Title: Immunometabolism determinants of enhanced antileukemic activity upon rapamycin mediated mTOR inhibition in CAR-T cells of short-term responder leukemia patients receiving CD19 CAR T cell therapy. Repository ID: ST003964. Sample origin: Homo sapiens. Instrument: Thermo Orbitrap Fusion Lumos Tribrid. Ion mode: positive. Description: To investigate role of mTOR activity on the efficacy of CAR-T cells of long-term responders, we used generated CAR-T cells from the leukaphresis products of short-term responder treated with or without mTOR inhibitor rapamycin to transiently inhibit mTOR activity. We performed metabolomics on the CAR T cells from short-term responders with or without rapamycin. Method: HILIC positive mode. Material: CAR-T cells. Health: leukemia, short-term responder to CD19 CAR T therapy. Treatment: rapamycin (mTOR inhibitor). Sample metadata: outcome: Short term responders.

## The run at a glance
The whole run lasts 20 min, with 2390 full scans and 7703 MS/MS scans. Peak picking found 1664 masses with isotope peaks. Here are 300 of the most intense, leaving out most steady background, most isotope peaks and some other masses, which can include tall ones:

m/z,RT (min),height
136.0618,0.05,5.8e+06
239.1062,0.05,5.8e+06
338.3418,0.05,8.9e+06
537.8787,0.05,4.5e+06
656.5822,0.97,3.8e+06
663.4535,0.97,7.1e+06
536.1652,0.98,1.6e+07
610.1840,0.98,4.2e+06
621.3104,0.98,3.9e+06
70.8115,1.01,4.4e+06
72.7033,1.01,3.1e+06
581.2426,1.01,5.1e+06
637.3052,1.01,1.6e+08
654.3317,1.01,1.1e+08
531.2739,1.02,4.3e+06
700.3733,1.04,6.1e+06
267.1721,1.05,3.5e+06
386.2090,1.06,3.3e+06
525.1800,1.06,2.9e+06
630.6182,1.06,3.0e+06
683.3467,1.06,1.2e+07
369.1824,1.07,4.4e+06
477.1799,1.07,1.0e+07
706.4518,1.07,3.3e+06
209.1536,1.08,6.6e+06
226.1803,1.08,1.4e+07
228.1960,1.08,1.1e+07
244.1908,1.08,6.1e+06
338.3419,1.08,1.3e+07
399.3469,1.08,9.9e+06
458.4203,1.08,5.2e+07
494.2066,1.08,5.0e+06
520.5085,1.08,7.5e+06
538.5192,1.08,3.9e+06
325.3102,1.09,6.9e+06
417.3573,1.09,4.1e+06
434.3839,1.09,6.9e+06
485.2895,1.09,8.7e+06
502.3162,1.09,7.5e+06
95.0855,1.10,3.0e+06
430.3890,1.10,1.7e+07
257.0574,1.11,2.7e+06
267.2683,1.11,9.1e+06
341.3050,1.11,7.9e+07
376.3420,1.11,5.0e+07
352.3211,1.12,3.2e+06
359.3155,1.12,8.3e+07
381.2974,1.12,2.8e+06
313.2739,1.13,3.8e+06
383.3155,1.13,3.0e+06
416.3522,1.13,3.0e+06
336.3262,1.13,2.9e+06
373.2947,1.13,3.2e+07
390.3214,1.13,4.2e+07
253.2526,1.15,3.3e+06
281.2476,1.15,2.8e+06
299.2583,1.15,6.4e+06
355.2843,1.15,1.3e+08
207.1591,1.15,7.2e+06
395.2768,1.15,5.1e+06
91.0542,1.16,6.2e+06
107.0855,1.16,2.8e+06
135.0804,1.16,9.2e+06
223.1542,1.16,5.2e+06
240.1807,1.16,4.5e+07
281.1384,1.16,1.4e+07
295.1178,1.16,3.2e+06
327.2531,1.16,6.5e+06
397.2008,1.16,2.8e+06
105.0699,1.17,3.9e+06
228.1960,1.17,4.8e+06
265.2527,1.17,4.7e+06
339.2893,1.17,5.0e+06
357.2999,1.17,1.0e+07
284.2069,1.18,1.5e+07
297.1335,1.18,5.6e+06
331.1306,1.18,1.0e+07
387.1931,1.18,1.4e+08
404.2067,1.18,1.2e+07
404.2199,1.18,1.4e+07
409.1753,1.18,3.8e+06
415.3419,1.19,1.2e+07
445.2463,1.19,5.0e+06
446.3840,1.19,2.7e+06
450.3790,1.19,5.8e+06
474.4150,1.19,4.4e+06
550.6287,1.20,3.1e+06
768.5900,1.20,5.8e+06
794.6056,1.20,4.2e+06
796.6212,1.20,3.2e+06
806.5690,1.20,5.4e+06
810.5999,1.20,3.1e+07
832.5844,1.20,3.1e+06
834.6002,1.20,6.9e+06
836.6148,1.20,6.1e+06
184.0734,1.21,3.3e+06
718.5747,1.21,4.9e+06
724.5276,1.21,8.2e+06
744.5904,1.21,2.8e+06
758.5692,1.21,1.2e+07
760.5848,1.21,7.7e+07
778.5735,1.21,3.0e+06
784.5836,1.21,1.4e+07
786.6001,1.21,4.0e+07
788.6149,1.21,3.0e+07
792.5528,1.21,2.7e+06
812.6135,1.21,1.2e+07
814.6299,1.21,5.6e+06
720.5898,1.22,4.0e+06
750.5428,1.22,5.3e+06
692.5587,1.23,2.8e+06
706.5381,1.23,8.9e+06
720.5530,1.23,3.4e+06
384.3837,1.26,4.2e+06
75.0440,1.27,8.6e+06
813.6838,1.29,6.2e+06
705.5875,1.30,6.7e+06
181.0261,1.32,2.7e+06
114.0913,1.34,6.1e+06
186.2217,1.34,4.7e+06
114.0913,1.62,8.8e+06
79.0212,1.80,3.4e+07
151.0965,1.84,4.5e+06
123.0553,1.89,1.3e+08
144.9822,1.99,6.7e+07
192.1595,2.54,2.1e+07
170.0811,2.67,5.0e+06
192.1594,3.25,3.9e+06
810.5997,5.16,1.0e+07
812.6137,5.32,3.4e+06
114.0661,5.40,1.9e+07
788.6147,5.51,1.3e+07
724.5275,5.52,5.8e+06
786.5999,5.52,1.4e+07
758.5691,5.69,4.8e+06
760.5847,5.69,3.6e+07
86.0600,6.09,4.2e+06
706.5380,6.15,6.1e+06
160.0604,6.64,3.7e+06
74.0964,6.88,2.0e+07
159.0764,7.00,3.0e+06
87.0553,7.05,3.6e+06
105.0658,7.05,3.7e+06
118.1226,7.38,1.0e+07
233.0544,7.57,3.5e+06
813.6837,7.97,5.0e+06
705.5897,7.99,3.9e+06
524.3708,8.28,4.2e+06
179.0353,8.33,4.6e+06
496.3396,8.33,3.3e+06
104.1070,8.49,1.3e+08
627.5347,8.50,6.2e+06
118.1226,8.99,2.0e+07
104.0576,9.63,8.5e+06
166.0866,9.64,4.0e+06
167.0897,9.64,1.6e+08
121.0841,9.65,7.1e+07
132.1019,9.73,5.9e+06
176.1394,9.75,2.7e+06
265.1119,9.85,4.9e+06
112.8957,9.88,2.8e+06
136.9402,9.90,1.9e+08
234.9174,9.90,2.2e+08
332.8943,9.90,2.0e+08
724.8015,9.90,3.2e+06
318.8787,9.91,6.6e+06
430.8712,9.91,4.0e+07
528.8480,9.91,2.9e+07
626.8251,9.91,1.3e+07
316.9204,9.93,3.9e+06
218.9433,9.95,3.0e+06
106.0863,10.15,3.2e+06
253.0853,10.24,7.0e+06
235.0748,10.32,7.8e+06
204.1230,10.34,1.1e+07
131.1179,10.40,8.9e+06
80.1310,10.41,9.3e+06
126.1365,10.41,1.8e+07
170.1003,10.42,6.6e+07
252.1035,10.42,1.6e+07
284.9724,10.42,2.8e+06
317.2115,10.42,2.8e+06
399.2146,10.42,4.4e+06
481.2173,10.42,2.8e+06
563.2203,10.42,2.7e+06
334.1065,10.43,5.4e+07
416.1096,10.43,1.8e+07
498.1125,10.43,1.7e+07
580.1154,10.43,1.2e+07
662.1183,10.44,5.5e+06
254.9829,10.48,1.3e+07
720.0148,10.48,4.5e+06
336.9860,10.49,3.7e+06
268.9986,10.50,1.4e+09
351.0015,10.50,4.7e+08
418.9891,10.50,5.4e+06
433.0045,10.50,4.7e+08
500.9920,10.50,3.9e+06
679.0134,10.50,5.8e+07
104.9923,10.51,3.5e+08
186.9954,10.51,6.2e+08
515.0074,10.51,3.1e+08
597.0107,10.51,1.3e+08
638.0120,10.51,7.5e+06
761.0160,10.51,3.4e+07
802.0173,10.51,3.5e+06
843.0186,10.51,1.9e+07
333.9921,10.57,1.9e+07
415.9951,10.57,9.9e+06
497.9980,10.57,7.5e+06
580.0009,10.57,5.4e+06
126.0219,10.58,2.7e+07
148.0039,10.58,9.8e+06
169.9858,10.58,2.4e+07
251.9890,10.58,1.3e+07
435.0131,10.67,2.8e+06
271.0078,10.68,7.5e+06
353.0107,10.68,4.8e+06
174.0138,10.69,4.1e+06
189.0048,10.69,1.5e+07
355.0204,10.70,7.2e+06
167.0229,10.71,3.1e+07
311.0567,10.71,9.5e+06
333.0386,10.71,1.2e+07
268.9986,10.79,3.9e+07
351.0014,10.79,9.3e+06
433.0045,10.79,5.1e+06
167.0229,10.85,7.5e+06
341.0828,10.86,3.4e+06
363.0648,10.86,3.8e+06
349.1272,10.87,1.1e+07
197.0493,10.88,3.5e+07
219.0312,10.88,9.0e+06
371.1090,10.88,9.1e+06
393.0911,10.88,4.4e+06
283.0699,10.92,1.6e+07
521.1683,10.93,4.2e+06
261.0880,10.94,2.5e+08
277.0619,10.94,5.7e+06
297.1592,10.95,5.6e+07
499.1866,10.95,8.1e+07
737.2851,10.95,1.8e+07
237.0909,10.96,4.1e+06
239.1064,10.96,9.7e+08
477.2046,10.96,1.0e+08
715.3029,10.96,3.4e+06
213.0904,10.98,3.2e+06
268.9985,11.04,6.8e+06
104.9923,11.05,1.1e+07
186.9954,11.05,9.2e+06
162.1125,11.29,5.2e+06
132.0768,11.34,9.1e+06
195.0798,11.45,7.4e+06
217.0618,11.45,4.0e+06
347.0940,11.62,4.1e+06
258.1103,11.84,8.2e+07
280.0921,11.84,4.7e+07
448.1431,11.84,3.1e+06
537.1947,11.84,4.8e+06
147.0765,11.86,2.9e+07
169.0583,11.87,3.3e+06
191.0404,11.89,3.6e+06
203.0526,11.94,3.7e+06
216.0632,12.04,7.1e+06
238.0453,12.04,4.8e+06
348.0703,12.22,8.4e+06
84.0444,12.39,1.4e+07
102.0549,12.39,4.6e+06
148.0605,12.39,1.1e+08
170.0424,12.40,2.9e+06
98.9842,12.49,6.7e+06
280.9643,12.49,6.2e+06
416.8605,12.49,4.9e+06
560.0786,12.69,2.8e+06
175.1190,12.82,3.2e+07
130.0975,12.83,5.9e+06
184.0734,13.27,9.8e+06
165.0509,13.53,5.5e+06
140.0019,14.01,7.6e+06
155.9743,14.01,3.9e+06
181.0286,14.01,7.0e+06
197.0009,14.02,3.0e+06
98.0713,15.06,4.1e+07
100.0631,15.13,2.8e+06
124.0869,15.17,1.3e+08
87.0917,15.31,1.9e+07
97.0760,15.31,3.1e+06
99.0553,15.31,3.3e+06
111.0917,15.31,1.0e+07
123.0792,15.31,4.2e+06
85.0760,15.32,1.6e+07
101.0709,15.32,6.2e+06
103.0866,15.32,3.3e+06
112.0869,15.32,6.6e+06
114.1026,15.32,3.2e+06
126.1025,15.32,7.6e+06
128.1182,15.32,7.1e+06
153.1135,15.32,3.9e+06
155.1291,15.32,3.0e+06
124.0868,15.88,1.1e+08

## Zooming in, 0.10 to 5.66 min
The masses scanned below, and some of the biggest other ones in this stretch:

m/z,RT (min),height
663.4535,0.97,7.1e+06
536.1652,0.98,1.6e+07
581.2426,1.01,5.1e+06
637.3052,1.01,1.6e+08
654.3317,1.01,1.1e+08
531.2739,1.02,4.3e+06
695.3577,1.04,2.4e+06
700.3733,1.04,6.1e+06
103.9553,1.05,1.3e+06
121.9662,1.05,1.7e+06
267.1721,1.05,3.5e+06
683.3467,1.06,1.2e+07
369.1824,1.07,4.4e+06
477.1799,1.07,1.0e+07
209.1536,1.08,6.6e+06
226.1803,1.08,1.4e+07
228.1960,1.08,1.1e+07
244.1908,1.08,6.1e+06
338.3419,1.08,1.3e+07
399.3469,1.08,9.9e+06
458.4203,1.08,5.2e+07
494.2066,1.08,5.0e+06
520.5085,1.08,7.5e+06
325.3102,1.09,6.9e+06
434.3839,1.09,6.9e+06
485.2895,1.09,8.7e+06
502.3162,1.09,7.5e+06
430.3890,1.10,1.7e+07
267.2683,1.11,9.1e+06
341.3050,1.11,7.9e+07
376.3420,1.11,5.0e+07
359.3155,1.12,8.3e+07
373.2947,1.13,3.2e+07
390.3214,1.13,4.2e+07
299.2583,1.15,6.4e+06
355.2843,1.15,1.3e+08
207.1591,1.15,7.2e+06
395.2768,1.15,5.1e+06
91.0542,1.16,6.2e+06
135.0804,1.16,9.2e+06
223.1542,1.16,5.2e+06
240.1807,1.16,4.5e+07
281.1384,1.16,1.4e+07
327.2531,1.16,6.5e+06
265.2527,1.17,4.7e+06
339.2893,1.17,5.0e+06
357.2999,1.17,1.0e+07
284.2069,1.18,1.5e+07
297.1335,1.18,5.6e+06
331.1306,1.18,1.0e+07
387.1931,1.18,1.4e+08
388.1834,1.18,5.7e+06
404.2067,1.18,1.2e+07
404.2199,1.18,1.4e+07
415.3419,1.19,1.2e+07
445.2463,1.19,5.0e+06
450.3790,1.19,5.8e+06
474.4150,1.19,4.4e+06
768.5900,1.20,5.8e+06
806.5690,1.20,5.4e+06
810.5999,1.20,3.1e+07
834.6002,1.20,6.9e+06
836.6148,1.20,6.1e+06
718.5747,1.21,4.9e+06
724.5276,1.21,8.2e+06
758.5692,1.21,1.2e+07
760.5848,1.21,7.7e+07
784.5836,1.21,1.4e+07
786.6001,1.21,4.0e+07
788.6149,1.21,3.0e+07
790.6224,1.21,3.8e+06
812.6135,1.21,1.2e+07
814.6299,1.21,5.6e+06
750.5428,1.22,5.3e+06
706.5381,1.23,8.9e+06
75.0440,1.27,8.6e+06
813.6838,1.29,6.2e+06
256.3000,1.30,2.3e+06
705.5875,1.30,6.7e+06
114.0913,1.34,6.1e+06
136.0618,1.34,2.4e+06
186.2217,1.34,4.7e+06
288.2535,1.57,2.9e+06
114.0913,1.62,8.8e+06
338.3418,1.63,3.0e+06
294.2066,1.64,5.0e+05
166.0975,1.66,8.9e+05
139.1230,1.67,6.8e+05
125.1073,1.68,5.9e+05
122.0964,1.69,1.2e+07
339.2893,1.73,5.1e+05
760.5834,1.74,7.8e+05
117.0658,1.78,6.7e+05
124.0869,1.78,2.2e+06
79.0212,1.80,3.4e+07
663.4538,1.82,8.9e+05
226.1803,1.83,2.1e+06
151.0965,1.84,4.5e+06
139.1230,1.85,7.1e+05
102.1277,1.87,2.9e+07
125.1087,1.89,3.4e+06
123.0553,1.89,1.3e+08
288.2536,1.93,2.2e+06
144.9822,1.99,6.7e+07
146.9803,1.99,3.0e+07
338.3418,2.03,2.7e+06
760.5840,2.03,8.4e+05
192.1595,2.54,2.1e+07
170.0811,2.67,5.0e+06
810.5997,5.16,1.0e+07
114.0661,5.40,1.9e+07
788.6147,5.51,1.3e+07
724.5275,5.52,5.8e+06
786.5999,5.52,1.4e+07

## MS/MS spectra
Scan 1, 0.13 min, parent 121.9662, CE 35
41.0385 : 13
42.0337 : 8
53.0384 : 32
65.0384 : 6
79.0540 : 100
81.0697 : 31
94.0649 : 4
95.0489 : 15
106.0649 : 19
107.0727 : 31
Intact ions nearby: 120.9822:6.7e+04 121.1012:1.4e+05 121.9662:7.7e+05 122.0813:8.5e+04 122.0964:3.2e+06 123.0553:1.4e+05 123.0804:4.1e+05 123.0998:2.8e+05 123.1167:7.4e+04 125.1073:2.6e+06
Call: Unassigned. The spectrum may be mixed.

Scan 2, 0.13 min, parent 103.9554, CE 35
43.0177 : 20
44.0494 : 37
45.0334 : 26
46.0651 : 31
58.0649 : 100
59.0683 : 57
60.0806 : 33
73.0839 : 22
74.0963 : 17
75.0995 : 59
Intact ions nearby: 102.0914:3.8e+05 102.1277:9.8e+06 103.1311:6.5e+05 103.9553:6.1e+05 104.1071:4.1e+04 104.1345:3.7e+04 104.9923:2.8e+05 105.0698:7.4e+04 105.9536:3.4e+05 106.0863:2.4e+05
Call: No confident match or formula.

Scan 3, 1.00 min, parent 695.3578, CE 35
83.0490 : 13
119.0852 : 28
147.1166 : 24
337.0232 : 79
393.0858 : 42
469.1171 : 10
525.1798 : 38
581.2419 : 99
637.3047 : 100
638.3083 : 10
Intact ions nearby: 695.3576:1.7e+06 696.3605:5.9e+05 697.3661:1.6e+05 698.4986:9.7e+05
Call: Best ion formula, uncertain: C35H57N2O8P2+. Another ion of the same compound would help confirm this. (p = 0.85).
Annotated peaks:
637.3047: C33H51O8P2+ (loss of C2H6N2)
581.2419: C29H43O8P2+
525.1798: C25H35O8P2+
469.1171: C21H27O8P2+
393.0858: C15H23O8P2+
147.1166: C11H15+
119.0852: C9H11+
83.0490: C5H7O+

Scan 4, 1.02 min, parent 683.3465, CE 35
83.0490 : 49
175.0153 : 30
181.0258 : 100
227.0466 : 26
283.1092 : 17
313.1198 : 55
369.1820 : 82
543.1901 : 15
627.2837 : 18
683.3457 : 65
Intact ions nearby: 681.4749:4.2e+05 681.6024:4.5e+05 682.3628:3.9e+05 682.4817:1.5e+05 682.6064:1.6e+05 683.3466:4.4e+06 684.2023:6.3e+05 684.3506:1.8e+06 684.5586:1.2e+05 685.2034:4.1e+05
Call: Ranked ion formulas (unconfirmed): C29H56NaO16+ 0.12. Neutral losses: C4H8 to 627.2837. Fragments with one fitting formula: 83.0490 C5H7O+.

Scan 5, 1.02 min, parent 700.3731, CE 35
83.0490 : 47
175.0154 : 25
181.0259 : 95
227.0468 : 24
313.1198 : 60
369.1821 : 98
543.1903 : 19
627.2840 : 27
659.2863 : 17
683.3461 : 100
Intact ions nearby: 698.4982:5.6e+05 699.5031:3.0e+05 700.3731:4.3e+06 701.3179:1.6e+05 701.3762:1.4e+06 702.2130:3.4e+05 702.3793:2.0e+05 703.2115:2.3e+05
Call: Neutral losses: NH3 to 683.3461. Fragments with one fitting formula: 83.0490 C5H7O+.

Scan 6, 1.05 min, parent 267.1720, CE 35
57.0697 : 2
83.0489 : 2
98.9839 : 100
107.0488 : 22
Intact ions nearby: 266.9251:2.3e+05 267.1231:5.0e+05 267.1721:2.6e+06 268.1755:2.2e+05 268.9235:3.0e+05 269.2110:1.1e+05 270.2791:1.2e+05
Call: [M+H]+ of C12H27O4P, probably Tributyl phosphate, CCCCOP(=O)(OCCCC)OCCCC. (p = 0.73). Likely class: Organic phosphoric acids and derivatives.
Candidates for C12H27O4P [M+H]+, with the chance of each:
Tributyl phosphate, CCCCOP(=O)(OCCCC)OCCCC, p=0.73
Triisobutyl phosphate, CC(C)COP(=O)(OCC(C)C)OCC(C)C, p=0.06
something else, p=0.21
Annotated peaks:
107.0488: C7H7O+
98.9839: H4O4P+

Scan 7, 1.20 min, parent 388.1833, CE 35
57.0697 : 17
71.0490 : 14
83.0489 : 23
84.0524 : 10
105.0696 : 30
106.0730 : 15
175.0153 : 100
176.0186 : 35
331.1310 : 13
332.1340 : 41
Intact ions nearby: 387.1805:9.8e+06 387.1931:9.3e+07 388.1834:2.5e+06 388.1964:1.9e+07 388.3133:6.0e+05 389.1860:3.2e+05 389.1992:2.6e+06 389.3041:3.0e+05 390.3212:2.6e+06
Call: Fragments with one fitting formula: 105.0696 C8H9+, 83.0489 C5H7O+, 71.0490 C4H7O+, 57.0697 C4H9+. The spectrum may be mixed.

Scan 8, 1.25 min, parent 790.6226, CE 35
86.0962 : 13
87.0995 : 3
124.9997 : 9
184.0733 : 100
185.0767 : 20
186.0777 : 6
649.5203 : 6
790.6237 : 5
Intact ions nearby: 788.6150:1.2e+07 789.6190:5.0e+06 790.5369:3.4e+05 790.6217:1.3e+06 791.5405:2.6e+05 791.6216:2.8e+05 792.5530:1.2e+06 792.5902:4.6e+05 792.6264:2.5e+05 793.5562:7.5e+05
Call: Probably PC 36:1, C44H86NO8P, as [M+H]+. What was isolated is the M+2 isotope of that ion. (p = 0.74)

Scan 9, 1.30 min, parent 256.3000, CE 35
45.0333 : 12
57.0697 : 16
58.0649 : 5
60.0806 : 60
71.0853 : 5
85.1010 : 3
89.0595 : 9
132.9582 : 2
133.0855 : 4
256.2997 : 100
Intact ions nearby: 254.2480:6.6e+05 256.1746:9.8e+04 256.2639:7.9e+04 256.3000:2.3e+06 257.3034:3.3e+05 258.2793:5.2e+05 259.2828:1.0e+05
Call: [M]+ of C17H38N: Trimethyltetradecylammonium, CCCCCCCCCCCCCC[N+](C)(C)C, or an isomer much like it. (p = 0.92). Likely class: Organonitrogen compounds.
Annotated peaks:
256.2997: C17H38N+ (precursor)
85.1010: C6H13+
71.0853: C5H11+
60.0806: C3H10N+
58.0649: C3H8N+
57.0697: C4H9+

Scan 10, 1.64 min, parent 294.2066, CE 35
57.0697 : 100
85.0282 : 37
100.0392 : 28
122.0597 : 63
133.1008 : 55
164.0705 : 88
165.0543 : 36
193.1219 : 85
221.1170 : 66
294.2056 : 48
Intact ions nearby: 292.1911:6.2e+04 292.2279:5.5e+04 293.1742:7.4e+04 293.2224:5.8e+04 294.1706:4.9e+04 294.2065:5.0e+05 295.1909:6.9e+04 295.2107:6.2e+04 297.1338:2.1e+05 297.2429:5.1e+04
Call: Ion C17H28NO3+, likely [M+H]+ of C17H27NO3; structure open. (p = 0.77).
Annotated peaks:
294.2056: C17H28NO3+ (precursor)
221.1170: C13H17O3+ (loss of C4H11N)
193.1219: C12H17O2+
165.0543: C9H9O3+
164.0705: C9H10NO2+
133.1008: C10H13+
122.0597: C7H8NO+
100.0392: C4H6NO2+
85.0282: C4H5O2+
57.0697: C4H9+

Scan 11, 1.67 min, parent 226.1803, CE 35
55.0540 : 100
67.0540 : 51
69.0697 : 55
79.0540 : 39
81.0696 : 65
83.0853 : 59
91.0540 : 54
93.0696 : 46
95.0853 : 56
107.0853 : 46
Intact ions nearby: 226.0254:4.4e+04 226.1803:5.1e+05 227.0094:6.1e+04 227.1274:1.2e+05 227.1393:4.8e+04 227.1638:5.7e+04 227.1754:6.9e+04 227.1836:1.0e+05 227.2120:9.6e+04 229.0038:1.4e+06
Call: The ion is C13H24NO2+. (p = 1.00).
Annotated peaks:
107.0853: C8H11+
95.0853: C7H11+
93.0696: C7H9+
91.0540: C7H7+
83.0853: C6H11+
81.0696: C6H9+
79.0540: C6H7+
69.0697: C5H9+
67.0540: C5H7+
55.0540: C4H7+

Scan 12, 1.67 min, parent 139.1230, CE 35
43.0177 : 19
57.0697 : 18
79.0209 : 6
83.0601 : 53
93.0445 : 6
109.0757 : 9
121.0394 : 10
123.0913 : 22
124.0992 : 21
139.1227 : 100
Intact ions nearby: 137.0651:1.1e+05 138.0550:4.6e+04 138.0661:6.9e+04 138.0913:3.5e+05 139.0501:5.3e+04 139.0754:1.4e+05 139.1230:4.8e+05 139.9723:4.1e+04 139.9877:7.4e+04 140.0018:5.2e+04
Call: The ion is C8H15N2+. (p = 0.99).
Candidates, with the chance of each:
5-tert-butyl-2-methyl-1H-imidazole, Cc1ncc(C(C)(C)C)[nH]1 as [M+H]+, p=0.05
C4mim, CCCCn1cc[n+](C)c1 as [M]+, p=0.04
2-tert-butyl-1,4-dihydropyrazine, CC(C)(C)C1=CNC=CN1 as [M+H]+, p=0.03
something else, p=0.88
Annotated peaks:
139.1227: C8H15N2+ (precursor)
123.0913: C7H11N2+ (loss of CH4)
109.0757: C6H9N2+ (loss of C2H6)
83.0601: C4H7N2+ (loss of C4H8)
57.0697: C4H9+ (loss of C4H6N2)

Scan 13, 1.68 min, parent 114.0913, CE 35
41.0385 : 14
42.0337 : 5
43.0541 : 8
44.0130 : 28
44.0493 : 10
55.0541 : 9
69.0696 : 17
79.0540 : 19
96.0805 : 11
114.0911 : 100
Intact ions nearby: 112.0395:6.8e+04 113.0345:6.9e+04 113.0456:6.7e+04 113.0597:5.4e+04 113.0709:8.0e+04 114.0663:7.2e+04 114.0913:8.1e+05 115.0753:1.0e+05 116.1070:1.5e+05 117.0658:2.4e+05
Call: The ion is C6H12NO+. (p = 1.00). Likely class: Lactams.
Annotated peaks:
114.0911: C6H12NO+ (precursor)
96.0805: C6H10N+ (loss of H2O)
79.0540: C6H7+ (loss of H2O + NH3)
69.0696: C5H9+ (loss of CH3NO)
55.0541: C4H7+ (loss of C2H5NO)
44.0493: C2H6N+ (loss of C4H6O)
44.0130: CH2NO+ (loss of C5H10)
43.0541: C3H7+ (loss of C3H5NO)
42.0337: C2H4N+ (loss of C4H8O)
41.0385: C3H5+ (loss of C3H7NO)

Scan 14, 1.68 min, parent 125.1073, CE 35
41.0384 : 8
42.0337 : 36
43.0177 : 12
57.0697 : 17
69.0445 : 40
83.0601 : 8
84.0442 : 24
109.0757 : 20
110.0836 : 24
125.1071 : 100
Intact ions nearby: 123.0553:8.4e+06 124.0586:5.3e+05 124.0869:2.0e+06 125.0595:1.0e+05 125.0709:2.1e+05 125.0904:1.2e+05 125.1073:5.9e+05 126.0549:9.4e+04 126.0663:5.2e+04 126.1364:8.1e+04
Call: The ion is C7H13N2+. (p = 0.97).
Annotated peaks:
125.1071: C7H13N2+ (precursor)
109.0757: C6H9N2+ (loss of CH4)
83.0601: C4H7N2+ (loss of C3H6)
69.0445: C3H5N2+ (loss of C4H8)
57.0697: C4H9+ (loss of C3H4N2)
42.0337: C2H4N+ (loss of C5H9N)
41.0384: C3H5+ (loss of C4H8N2)

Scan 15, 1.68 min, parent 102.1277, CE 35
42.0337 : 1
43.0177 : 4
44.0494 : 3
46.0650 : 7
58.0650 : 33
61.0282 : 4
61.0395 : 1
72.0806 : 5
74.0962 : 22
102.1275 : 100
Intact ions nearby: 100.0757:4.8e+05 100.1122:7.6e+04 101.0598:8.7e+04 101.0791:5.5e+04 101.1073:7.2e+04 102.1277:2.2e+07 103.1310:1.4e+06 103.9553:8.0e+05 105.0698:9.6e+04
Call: The ion is C6H16N+. (p = 1.00). Likely class: Organonitrogen compounds.
Annotated peaks:
102.1275: C6H16N+ (precursor)
74.0962: C4H12N+ (loss of C2H4)
72.0806: C4H10N+ (loss of C2H6)
58.0650: C3H8N+ (loss of C3H8)
46.0650: C2H8N+ (loss of C4H8)
44.0494: C2H6N+ (loss of C4H10)

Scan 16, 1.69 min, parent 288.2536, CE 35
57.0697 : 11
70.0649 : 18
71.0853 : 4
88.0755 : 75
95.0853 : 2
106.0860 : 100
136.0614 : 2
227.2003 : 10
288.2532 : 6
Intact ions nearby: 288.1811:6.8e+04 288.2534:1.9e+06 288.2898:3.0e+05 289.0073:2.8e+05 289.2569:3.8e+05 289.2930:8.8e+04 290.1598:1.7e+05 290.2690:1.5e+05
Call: Neutral formula C16H33NO3 ([M+H]+); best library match Lauryl diethanolamide, SMILES CCCCCCCCCCCC(=O)N(CCO)CCO. Chain isomers are possible. Compound class: Lipids and lipid-like molecules / Fatty Acyls.
Annotated peaks:
288.2532: C16H34NO3+ (precursor)
227.2003: C14H27O2+ (loss of C2H7NO)
106.0860: C4H12NO2+
95.0853: C7H11+
88.0755: C4H10NO+
71.0853: C5H11+
70.0649: C4H8N+
57.0697: C4H9+

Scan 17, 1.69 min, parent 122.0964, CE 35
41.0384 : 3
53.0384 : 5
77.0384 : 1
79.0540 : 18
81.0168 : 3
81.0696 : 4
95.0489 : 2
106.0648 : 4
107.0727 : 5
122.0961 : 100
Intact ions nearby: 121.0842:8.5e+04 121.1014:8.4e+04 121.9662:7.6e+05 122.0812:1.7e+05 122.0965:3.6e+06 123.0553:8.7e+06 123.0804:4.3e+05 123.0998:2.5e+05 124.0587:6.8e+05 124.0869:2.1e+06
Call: Ion C8H12N+, likely [M+H]+ of C8H11N; structure open. (p = 0.96). Likely class: Pyridines and derivatives.
Candidates for C8H11N [M+H]+, with the chance of each:
2,4,6-Trimethylpyridine, Cc1cc(C)nc(C)c1, p=0.47
2,3,6-trimethylpyridine, Cc1ccc(C)c(C)n1, p=0.15
something else, p=0.38
Annotated peaks:
122.0961: C8H12N+ (precursor)
107.0727: C7H9N+•
106.0648: C7H8N+ (loss of CH4)
81.0696: C6H9+ (loss of C2H3N)
79.0540: C6H7+ (loss of C2H5N)
77.0384: C6H5+ (loss of C2H7N)
53.0384: C4H5+ (loss of C4H7N)
41.0384: C3H5+ (loss of C5H7N)

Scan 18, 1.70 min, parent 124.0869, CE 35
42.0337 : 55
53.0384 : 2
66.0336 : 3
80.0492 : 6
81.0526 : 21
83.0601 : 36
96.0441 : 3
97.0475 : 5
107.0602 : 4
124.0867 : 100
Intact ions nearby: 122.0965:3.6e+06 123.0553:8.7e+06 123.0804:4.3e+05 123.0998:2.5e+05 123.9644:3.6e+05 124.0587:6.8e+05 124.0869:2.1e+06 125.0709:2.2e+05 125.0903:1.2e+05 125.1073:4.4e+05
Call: The ion is C6H10N3+. (p = 1.00).
Annotated peaks:
124.0867: C6H10N3+ (precursor)
107.0602: C6H7N2+ (loss of NH3)
83.0601: C4H7N2+ (loss of C2H3N)
80.0492: C5H6N+ (loss of CH4N2)
66.0336: C4H4N+ (loss of C2H6N2)
42.0337: C2H4N+ (loss of C4H6N2)

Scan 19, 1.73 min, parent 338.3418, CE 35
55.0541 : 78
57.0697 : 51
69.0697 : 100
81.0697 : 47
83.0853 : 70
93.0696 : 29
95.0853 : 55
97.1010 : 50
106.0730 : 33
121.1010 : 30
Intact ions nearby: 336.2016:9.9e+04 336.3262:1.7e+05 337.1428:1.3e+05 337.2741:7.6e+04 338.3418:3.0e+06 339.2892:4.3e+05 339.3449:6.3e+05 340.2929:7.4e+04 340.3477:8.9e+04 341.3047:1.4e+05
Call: C22H43NO, [M+H]+: FA 22:1 amide or an isomer (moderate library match). Double-bond position and branching are not determined. Compound class: fatty acid amide.
Annotated peaks:
121.1010: C9H13+
97.1010: C7H13+
95.0853: C7H11+
93.0696: C7H9+
83.0853: C6H11+
81.0697: C6H9+
69.0697: C5H9+
57.0697: C4H9+
55.0541: C4H7+

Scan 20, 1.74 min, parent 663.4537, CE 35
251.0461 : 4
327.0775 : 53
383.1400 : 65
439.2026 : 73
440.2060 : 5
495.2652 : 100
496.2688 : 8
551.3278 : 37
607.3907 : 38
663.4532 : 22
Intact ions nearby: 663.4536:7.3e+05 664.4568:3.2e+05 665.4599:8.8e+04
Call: Formula C42H63O4P, ion [M+H]+. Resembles Tris(2,4-di-tert-butylphenyl)phosphate (CC(C)(C)c1ccc(OP(=O)(Oc2ccc(C(C)(C)C)cc2C(C)(C)C)Oc2ccc(C(C)(C)C)cc2C(C)(C)C)c(C(C)(C)C)c1) but not peak for peak; possibly an isomer.
Annotated peaks:
663.4532: C42H64O4P+ (precursor)
607.3907: C38H56O4P+ (loss of C4H8)
551.3278: C34H48O4P+
495.2652: C30H40O4P+
439.2026: C26H32O4P+
383.1400: C22H24O4P+
327.0775: C18H16O4P+

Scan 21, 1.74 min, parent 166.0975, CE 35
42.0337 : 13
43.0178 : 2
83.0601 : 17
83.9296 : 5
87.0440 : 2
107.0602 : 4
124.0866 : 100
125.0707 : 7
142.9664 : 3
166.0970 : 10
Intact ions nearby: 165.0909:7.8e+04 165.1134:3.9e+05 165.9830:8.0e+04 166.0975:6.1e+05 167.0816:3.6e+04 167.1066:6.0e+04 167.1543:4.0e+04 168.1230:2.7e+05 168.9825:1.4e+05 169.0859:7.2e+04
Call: Ion C8H12N3O+, likely [M+H]+ of C8H11N3O; structure open. (p = 0.99). Likely class: Organonitrogen compounds.
Annotated peaks:
166.0970: C8H12N3O+ (precursor)
125.0707: C6H9N2O+ (loss of C2H3N)
124.0866: C6H10N3+ (loss of C2H2O)
83.0601: C4H7N2+ (loss of C4H5NO)
42.0337: C2H4N+

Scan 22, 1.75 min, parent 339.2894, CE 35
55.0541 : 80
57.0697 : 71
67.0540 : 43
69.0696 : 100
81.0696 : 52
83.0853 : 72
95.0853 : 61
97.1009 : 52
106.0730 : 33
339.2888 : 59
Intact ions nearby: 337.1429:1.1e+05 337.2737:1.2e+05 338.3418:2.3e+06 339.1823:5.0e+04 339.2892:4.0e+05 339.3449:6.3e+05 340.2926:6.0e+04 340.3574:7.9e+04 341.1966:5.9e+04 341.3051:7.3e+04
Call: Ion C21H39O3+, likely [M+H-H2O]+ of C21H40O4; structure open. (p = 0.94). Likely class: Glycerolipids.
Annotated peaks:
339.2888: C21H39O3+ (precursor)
97.1009: C7H13+
95.0853: C7H11+
83.0853: C6H11+
81.0696: C6H9+
69.0696: C5H9+
67.0540: C5H7+
57.0697: C4H9+
55.0541: C4H7+

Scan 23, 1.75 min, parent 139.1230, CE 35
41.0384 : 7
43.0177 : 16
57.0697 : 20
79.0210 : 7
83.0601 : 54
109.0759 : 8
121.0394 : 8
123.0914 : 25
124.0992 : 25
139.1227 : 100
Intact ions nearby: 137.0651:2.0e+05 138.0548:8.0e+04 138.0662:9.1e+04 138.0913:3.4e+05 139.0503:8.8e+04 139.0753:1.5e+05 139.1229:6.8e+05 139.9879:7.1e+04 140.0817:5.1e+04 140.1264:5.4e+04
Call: The ion is C8H15N2+. (p = 0.99).
Candidates, with the chance of each:
5-tert-butyl-2-methyl-1H-imidazole, Cc1ncc(C(C)(C)C)[nH]1 as [M+H]+, p=0.05
C4mim, CCCCn1cc[n+](C)c1 as [M]+, p=0.04
2-tert-butyl-1,4-dihydropyrazine, CC(C)(C)C1=CNC=CN1 as [M+H]+, p=0.03
something else, p=0.88
Annotated peaks:
139.1227: C8H15N2+ (precursor)
123.0914: C7H11N2+ (loss of CH4)
109.0759: C6H9N2+ (loss of C2H6)
83.0601: C4H7N2+ (loss of C4H8)
57.0697: C4H9+ (loss of C4H6N2)
41.0384: C3H5+ (loss of C5H10N2)

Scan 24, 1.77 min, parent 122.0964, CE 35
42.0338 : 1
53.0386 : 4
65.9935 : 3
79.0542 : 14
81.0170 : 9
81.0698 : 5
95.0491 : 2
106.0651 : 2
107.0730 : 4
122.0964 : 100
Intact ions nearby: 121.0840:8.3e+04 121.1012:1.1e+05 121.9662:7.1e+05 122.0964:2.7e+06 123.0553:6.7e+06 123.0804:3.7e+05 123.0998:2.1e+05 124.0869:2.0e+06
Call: The ion is C8H12N+. (p = 1.00). Likely class: Pyridines and derivatives.
Annotated peaks:
122.0964: C8H12N+ (precursor)
107.0730: C7H9N+•
106.0651: C7H8N+ (loss of CH4)
81.0698: C6H9+ (loss of C2H3N)
79.0542: C6H7+ (loss of C2H5N)
53.0386: C4H5+ (loss of C4H7N)
42.0338: C2H4N+ (loss of C6H8)

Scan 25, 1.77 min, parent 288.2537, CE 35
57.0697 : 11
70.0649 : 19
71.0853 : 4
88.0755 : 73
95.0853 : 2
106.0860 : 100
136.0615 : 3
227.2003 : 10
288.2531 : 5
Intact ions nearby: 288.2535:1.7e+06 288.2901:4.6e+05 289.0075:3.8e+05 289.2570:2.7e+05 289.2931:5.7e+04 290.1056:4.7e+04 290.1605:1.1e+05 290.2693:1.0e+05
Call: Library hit: Lauryl diethanolamide; C16H33NO3; [M+H]+; CCCCCCCCCCCC(=O)N(CCO)CCO. Chain, branch and double-bond positions are not determined.
Annotated peaks:
288.2531: C16H34NO3+ (precursor)
227.2003: C14H27O2+ (loss of C2H7NO)
106.0860: C4H12NO2+
95.0853: C7H11+
88.0755: C4H10NO+
71.0853: C5H11+
70.0649: C4H8N+
57.0697: C4H9+

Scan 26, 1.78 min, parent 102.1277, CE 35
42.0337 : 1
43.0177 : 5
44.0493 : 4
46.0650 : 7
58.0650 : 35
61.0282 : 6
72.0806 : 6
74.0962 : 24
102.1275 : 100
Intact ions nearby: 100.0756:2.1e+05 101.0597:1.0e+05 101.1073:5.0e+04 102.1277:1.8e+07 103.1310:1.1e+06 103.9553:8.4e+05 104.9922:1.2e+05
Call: The ion is C6H16N+. (p = 1.00). Likely class: Organonitrogen compounds.
Annotated peaks:
102.1275: C6H16N+ (precursor)
74.0962: C4H12N+ (loss of C2H4)
72.0806: C4H10N+ (loss of C2H6)
58.0650: C3H8N+ (loss of C3H8)
46.0650: C2H8N+ (loss of C4H8)
44.0493: C2H6N+ (loss of C4H10)

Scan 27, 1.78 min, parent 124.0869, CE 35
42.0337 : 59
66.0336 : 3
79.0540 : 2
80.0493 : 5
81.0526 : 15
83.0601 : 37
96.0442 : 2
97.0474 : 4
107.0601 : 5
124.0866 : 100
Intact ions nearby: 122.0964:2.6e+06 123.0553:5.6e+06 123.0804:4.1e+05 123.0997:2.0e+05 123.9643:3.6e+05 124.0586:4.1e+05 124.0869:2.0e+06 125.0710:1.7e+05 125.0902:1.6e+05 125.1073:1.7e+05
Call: The ion is C6H10N3+. (p = 1.00).
Annotated peaks:
124.0866: C6H10N3+ (precursor)
107.0601: C6H7N2+ (loss of NH3)
83.0601: C4H7N2+ (loss of C2H3N)
80.0493: C5H6N+ (loss of CH4N2)
66.0336: C4H4N+ (loss of C2H6N2)
42.0337: C2H4N+ (loss of C4H6N2)

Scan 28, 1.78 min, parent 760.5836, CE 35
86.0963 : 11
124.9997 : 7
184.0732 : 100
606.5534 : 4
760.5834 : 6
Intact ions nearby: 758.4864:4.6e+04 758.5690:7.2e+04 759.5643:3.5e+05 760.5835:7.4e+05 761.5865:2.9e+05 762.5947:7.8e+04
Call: PC 34:1, C42H82NO8P, [M+H]+; phosphatidylcholine by its class-specific fragments. Only the total of carbons and double bonds is known.
Annotated peaks:
760.5834: C42H83NO8P+ (precursor)
184.0732: C5H15NO4P+
124.9997: C2H6O4P+
86.0963: C5H12N+

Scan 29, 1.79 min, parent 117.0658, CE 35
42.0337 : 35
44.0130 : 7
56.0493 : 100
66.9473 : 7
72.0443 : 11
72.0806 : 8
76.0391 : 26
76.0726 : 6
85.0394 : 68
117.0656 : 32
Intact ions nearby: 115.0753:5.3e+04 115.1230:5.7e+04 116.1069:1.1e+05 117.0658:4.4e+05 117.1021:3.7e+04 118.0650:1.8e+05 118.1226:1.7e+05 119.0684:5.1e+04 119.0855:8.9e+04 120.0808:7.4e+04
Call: Ion C4H9N2O2+, likely [M+H]+ of C4H8N2O2; structure open. (p = 0.91).
Candidates for C4H8N2O2 [M+H]+, with the chance of each:
methyl N-ethanimidoylcarbamate, COC(=O)NC(C)=N, p=0.10
methyl N-(ethylideneamino)carbamate, CC=NNC(=O)OC, p=0.05
something else, p=0.85
Annotated peaks:
117.0656: C4H9N2O2+ (precursor)
85.0394: C3H5N2O+ (loss of CH4O)
76.0391: C2H6NO2+ (loss of C2H3N)
72.0443: C3H6NO+ (loss of CH3NO)
56.0493: C3H6N+ (loss of CH3NO2)
44.0130: CH2NO+ (loss of C3H7NO)
42.0337: C2H4N+ (loss of C2H5NO2)

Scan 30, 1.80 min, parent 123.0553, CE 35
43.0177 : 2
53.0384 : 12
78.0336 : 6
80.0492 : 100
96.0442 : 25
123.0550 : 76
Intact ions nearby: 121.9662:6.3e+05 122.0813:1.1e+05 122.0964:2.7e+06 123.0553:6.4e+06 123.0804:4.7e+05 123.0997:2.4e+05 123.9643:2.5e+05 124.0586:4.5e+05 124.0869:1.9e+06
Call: Level 2: Nicotinamide | C6H6N2O | [M+H]+ | c1cncc(C(N)=O)c1. (Pyridines and derivatives).
Annotated peaks:
123.0550: C6H7N2O+ (precursor)
96.0442: C5H6NO+ (loss of HCN)
80.0492: C5H6N+ (loss of HNCO)
78.0336: C5H4N+ (loss of CH3NO)
53.0384: C4H5+ (loss of C2H2N2O)

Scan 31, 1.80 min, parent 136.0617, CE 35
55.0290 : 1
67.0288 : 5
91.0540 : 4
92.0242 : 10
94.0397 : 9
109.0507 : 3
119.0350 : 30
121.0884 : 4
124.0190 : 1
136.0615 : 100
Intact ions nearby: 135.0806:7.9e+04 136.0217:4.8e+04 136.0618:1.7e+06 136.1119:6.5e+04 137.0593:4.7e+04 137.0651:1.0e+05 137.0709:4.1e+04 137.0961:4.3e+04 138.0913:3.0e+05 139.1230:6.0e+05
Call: The ion is C5H6N5+. (p = 1.00). Likely class: Imidazopyrimidines.
Annotated peaks:
136.0615: C5H6N5+ (precursor)
119.0350: C5H3N4+ (loss of NH3)
109.0507: C4H5N4+ (loss of HCN)
94.0397: C4H4N3+ (loss of CH2N2)
92.0242: C4H2N3+ (loss of CH4N2)
67.0288: C3H3N2+ (loss of C2H3N3)
55.0290: C2H3N2+ (loss of C3H3N3)

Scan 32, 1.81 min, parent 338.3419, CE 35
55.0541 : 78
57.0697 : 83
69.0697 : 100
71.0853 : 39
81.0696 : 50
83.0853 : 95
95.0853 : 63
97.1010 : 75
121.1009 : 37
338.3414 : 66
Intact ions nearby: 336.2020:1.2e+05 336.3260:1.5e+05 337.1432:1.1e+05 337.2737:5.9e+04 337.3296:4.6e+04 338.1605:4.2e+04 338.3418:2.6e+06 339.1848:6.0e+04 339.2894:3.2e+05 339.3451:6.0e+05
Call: Ion C22H44NO+, likely [M+H]+ of C22H43NO; structure open. (p = 0.96). Likely class: Fatty Acyls.
Annotated peaks:
338.3414: C22H44NO+ (precursor)
121.1009: C9H13+
97.1010: C7H13+
95.0853: C7H11+
83.0853: C6H11+
81.0696: C6H9+
71.0853: C5H11+
69.0697: C5H9+
57.0697: C4H9+
55.0541: C4H7+

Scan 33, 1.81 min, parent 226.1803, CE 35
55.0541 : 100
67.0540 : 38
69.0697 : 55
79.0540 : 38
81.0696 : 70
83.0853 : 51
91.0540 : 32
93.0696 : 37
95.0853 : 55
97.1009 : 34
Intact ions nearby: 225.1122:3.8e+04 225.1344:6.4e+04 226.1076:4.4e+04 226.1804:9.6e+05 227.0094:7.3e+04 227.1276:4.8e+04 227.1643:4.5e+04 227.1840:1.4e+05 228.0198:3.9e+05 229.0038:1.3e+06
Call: The ion is C13H24NO2+. (p = 1.00).
Annotated peaks:
97.1009: C7H13+
95.0853: C7H11+
93.0696: C7H9+
91.0540: C7H7+
83.0853: C6H11+
81.0696: C6H9+
79.0540: C6H7+
69.0697: C5H9+
67.0540: C5H7+
55.0541: C4H7+

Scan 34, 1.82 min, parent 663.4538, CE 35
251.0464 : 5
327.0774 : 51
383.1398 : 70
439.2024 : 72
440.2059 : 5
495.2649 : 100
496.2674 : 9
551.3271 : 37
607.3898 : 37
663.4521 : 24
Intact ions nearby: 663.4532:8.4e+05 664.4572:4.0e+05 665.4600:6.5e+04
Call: [M+H]+ of Tris(2,4-di-tert-butylphenyl)phosphate (C42H63O4P); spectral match. CC(C)(C)c1ccc(OP(=O)(Oc2ccc(C(C)(C)C)cc2C(C)(C)C)Oc2ccc(C(C)(C)C)cc2C(C)(C)C)c(C(C)(C)C)c1 Regioisomers cannot be ruled out by MS2. Belongs to Organic acids and derivatives / Organic phosphoric acids and derivatives.
Annotated peaks:
663.4521: C42H64O4P+ (precursor)
607.3898: C38H56O4P+ (loss of C4H8)
551.3271: C34H48O4P+
495.2649: C30H40O4P+
439.2024: C26H32O4P+
383.1398: C22H24O4P+
327.0774: C18H16O4P+

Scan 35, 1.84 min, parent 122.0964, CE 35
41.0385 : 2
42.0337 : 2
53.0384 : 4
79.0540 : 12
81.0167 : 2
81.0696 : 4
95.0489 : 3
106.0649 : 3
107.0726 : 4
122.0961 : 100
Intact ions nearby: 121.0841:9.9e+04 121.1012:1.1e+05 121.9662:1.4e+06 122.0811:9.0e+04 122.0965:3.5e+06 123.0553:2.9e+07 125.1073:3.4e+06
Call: The ion is C8H12N+. (p = 1.00). Likely class: Pyridines and derivatives.
Annotated peaks:
122.0961: C8H12N+ (precursor)
107.0726: C7H9N+•
106.0649: C7H8N+ (loss of CH4)
81.0696: C6H9+ (loss of C2H3N)
79.0540: C6H7+ (loss of C2H5N)
53.0384: C4H5+ (loss of C4H7N)
42.0337: C2H4N+ (loss of C6H8)
41.0385: C3H5+ (loss of C5H7N)

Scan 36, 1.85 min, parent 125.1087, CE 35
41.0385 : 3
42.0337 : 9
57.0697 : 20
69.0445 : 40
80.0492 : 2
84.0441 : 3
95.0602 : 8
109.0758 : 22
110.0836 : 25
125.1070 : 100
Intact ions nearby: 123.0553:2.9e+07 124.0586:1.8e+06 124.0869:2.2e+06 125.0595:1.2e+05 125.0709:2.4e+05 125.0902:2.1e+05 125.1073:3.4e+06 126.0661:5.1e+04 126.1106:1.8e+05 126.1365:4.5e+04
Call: The ion is C7H13N2+. (p = 0.90).
Annotated peaks:
125.1070: C7H13N2+ (precursor)
109.0758: C6H9N2+ (loss of CH4)
95.0602: C5H7N2+ (loss of C2H6)
80.0492: C5H6N+ (loss of C2H7N)
69.0445: C3H5N2+ (loss of C4H8)
57.0697: C4H9+ (loss of C3H4N2)
42.0337: C2H4N+ (loss of C5H9N)
41.0385: C3H5+ (loss of C4H8N2)

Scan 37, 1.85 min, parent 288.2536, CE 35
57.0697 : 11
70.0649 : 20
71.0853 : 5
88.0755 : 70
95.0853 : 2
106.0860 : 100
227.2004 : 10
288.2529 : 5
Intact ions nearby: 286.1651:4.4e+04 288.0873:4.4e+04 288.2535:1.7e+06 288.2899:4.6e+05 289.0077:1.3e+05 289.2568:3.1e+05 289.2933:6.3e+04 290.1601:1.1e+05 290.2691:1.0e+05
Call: [M+H]+ of Lauryl diethanolamide (C16H33NO3); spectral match. CCCCCCCCCCCC(=O)N(CCO)CCO Chain isomers are possible.
Annotated peaks:
288.2529: C16H34NO3+ (precursor)
227.2004: C14H27O2+ (loss of C2H7NO)
106.0860: C4H12NO2+
95.0853: C7H11+
88.0755: C4H10NO+
71.0853: C5H11+
70.0649: C4H8N+
57.0697: C4H9+

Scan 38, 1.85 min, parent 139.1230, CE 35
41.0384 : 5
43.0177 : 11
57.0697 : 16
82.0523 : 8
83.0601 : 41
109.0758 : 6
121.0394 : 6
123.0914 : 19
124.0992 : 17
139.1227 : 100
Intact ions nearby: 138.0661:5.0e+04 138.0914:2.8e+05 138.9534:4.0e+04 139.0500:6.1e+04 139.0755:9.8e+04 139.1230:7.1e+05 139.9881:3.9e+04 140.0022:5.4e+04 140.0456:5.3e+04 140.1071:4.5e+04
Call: The ion is C8H15N2+. (p = 0.99).
Candidates, with the chance of each:
5-tert-butyl-2-methyl-1H-imidazole, Cc1ncc(C(C)(C)C)[nH]1 as [M+H]+, p=0.05
C4mim, CCCCn1cc[n+](C)c1 as [M]+, p=0.04
2-tert-butyl-1,4-dihydropyrazine, CC(C)(C)C1=CNC=CN1 as [M+H]+, p=0.03
something else, p=0.88
Annotated peaks:
139.1227: C8H15N2+ (precursor)
123.0914: C7H11N2+ (loss of CH4)
109.0758: C6H9N2+ (loss of C2H6)
83.0601: C4H7N2+ (loss of C4H8)
57.0697: C4H9+ (loss of C4H6N2)
41.0384: C3H5+ (loss of C5H10N2)

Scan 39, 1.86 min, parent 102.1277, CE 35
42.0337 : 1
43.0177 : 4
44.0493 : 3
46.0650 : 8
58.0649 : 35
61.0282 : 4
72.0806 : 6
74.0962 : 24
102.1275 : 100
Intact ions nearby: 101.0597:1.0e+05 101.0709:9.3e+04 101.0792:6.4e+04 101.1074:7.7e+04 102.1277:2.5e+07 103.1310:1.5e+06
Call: The ion is C6H16N+. (p = 1.00). Likely class: Organonitrogen compounds.
Annotated peaks:
102.1275: C6H16N+ (precursor)
74.0962: C4H12N+ (loss of C2H4)
72.0806: C4H10N+ (loss of C2H6)
58.0649: C3H8N+ (loss of C3H8)
46.0650: C2H8N+ (loss of C4H8)
44.0493: C2H6N+ (loss of C4H10)

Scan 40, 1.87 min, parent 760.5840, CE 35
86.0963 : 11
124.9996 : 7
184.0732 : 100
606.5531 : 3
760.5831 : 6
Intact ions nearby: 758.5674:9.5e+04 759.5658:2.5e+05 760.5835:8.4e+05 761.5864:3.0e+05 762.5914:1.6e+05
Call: PC 34:1, C42H82NO8P, [M+H]+; phosphatidylcholine by its class-specific fragments.
Annotated peaks:
760.5831: C42H83NO8P+ (precursor)
184.0732: C5H15NO4P+
124.9996: C2H6O4P+
86.0963: C5H12N+

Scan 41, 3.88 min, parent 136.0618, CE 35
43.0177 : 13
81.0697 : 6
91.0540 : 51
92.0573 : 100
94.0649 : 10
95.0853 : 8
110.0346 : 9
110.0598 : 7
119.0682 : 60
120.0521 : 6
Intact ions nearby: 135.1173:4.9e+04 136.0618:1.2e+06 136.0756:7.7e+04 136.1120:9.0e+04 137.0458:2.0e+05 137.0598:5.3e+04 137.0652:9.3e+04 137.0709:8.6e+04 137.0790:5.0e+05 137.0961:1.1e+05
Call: Best ion formula, uncertain: C5H6N5+. Some main peaks are unassigned, so the spectrum may be mixed.

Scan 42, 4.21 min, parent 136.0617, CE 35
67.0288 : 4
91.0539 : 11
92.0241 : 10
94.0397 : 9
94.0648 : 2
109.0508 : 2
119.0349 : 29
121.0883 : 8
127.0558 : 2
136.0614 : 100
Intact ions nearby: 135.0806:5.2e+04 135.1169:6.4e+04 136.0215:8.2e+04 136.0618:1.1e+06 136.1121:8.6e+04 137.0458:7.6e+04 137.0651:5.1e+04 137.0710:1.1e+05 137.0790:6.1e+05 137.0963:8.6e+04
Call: The ion is C5H6N5+. (p = 1.00). Likely class: Imidazopyrimidines.
Annotated peaks:
136.0614: C5H6N5+ (precursor)
119.0349: C5H3N4+ (loss of NH3)
109.0508: C4H5N4+ (loss of HCN)
94.0397: C4H4N3+ (loss of CH2N2)
92.0241: C4H2N3+ (loss of CH4N2)
67.0288: C3H3N2+ (loss of C2H3N3)

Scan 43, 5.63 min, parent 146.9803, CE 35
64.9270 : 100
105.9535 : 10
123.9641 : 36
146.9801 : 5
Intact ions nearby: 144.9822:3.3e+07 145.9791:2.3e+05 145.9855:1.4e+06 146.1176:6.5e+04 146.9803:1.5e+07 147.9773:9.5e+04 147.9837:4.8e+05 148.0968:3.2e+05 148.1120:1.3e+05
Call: Likely inorganic or metal-containing ion. (p = 0.80)

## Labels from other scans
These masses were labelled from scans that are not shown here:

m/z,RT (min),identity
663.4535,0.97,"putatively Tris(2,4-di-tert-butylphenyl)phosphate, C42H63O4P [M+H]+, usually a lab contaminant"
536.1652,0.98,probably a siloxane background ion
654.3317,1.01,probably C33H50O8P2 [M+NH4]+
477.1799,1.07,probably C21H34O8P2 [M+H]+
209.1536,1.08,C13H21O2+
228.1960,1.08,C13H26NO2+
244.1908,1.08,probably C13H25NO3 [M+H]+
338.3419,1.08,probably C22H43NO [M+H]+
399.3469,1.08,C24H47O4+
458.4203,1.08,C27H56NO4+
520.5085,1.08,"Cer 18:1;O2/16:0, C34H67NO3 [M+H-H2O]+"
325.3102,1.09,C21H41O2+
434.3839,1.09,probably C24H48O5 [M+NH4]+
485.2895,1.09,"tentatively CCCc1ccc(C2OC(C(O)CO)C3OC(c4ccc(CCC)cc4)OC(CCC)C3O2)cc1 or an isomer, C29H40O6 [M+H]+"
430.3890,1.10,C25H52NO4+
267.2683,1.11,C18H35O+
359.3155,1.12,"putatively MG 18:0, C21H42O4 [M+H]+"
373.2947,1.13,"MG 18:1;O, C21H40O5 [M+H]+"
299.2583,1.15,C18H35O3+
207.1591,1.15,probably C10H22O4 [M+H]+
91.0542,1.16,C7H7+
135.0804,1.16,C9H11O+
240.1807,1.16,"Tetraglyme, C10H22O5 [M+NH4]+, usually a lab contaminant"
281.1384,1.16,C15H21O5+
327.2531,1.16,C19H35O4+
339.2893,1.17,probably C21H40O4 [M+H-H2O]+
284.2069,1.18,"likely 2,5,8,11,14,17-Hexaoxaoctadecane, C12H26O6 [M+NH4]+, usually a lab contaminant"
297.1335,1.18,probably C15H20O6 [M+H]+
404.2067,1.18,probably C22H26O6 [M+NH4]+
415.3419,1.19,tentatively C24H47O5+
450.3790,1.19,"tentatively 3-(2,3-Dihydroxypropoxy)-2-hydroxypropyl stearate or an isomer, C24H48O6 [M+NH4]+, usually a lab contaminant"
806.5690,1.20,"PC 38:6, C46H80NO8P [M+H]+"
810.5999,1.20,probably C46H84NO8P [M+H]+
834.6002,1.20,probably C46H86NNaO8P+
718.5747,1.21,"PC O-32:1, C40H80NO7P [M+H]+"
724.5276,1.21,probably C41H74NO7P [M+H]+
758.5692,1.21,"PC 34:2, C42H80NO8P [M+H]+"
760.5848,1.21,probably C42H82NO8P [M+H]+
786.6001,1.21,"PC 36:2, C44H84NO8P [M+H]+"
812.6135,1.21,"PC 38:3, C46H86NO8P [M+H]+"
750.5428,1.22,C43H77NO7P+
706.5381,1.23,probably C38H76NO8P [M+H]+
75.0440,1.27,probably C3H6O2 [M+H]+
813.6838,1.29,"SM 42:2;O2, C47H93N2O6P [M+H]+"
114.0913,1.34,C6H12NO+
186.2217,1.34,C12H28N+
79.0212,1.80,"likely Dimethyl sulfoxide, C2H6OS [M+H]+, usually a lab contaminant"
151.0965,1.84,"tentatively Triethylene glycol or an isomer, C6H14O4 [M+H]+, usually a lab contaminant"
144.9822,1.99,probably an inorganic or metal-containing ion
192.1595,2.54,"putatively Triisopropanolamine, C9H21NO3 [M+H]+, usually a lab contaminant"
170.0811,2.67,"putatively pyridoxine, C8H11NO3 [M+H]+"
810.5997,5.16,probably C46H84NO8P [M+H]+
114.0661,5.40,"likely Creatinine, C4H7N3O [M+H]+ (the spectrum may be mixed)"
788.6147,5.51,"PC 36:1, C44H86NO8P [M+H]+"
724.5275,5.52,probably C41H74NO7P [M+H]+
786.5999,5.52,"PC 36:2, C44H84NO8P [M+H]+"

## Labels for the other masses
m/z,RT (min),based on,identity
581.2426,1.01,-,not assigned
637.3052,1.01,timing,probably [M+H]+ of the molecule that gives 654.3317 (C33H50O8P2)
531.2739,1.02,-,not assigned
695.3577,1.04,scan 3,tentatively C35H57N2O8P2+
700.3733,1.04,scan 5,not assigned
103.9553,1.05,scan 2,not assigned
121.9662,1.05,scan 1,not assigned
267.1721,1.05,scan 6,"likely Tributyl phosphate, C12H27O4P [M+H]+, usually a lab contaminant"
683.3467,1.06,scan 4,not assigned
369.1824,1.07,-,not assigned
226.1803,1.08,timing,probably [M+H-H2O]+ of the molecule that gives 244.1908 (C13H25NO3)
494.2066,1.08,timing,probably [M+NH4]+ of the molecule that gives 477.1799 (C21H34O8P2)
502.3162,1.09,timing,probably [M+NH4]+ of the molecule that gives 485.2895 (C29H40O6)
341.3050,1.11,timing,probably [M+H-H2O]+ of the molecule that gives 359.3155 (putatively MG 18:0)
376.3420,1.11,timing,probably [M+NH4]+ of the molecule that gives 359.3155 (putatively MG 18:0)
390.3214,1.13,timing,probably [M+NH4]+ of the molecule that gives 373.2947 (MG 18:1;O)
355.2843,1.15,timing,probably [M+H-H2O]+ of the molecule that gives 373.2947 (MG 18:1;O)
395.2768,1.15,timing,probably [M+Na]+ of the molecule that gives 373.2947 (MG 18:1;O)
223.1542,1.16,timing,"probably [M+H]+ of the molecule that gives 240.1807 (Tetraglyme), usually a lab contaminant"
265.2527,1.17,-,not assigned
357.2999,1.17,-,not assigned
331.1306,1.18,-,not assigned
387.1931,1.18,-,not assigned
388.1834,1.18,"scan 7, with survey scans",probably an isotope peak of 387.1805
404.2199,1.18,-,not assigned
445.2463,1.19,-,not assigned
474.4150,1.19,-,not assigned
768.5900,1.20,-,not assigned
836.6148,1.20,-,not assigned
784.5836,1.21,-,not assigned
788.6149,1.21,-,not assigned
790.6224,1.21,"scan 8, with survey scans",probably an isotope peak of 788.6149
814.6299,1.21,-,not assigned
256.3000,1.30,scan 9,"Trimethyltetradecylammonium or an isomer, C17H38N [M]+, usually a lab contaminant"
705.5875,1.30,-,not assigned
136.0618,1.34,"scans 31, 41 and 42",C5H6N5+
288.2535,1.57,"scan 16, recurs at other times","putatively Lauryl diethanolamide or an isomer, C16H33NO3 [M+H]+, usually a lab contaminant (perhaps background, or a peak's tail)"
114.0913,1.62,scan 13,C6H12NO+
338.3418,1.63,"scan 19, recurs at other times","tentatively FA 22:1 amide or an isomer, C22H43NO [M+H]+, usually a lab contaminant (perhaps background, or a peak's tail)"
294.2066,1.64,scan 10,probably C17H27NO3 [M+H]+
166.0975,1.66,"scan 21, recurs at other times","probably C8H11N3O [M+H]+ (perhaps background, or a peak's tail)"
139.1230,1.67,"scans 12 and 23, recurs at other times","C8H15N2+ (perhaps background, or a peak's tail)"
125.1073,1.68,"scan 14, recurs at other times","C7H13N2+ (perhaps background, or a peak's tail)"
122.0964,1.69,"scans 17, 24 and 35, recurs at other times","probably C8H11N [M+H]+ (perhaps background, or a peak's tail)"
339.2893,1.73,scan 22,probably C21H40O4 [M+H-H2O]+
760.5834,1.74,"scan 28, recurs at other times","PC 34:1, C42H82NO8P [M+H]+ (perhaps background, or a peak's tail)"
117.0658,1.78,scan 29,probably C4H8N2O2 [M+H]+
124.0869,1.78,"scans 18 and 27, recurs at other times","C6H10N3+ (perhaps background, or a peak's tail)"
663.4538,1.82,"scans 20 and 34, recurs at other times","putatively Tris(2,4-di-tert-butylphenyl)phosphate, C42H63O4P [M+H]+, usually a lab contaminant (perhaps background, or a peak's tail)"
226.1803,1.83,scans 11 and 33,C13H24NO2+
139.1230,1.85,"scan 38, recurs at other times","C8H15N2+ (perhaps background, or a peak's tail)"
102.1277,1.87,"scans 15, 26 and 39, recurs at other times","C6H16N+ (perhaps background, or a peak's tail)"
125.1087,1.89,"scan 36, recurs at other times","C7H13N2+ (perhaps background, or a peak's tail)"
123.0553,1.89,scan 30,"putatively Nicotinamide, C6H6N2O [M+H]+"
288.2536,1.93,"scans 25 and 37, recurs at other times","putatively Lauryl diethanolamide or an isomer, C16H33NO3 [M+H]+, usually a lab contaminant (perhaps background, or a peak's tail)"
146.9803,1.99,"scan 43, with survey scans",probably an isotope peak of 144.9822
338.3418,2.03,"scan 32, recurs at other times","probably C22H43NO [M+H]+ (perhaps background, or a peak's tail)"
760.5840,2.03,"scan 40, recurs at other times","PC 34:1, C42H82NO8P [M+H]+ (perhaps background, or a peak's tail)"

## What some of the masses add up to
- At 1.01 min, 2 masses probably come from one molecule, C33H50O8P2: 654.3317 [M+NH4]+ and 637.3052 [M+H]+.
- At 1.07 min, 2 masses probably come from one molecule, C21H34O8P2: 477.1799 [M+H]+ and 494.2066 [M+NH4]+.
- At 1.08 min, 2 masses probably come from one molecule, C13H25NO3: 244.1908 [M+H]+ and 226.1803 [M+H-H2O]+.
- At 1.09 min, 2 masses probably come from one molecule, tentatively CCCc1ccc(C2OC(C(O)CO)C3OC(c4ccc(CCC)cc4)OC(CCC)C3O2)cc1 or an isomer (C29H40O6): 485.2895 [M+H]+ and 502.3162 [M+NH4]+.
- At 1.12 min, 3 masses probably come from one molecule, putatively MG 18:0 (C21H42O4): 359.3155 [M+H]+, 376.3420 [M+NH4]+ and 341.3050 [M+H-H2O]+.
- At 1.13 min, 4 masses probably come from one molecule, MG 18:1;O (C21H40O5): 373.2947 [M+H]+, 395.2768 [M+Na]+, 390.3214 [M+NH4]+ and 355.2843 [M+H-H2O]+.
- At 1.16 min, 2 masses probably come from one molecule, Tetraglyme (C10H22O5), usually a lab contaminant: 240.1807 [M+NH4]+ and 223.1542 [M+H]+.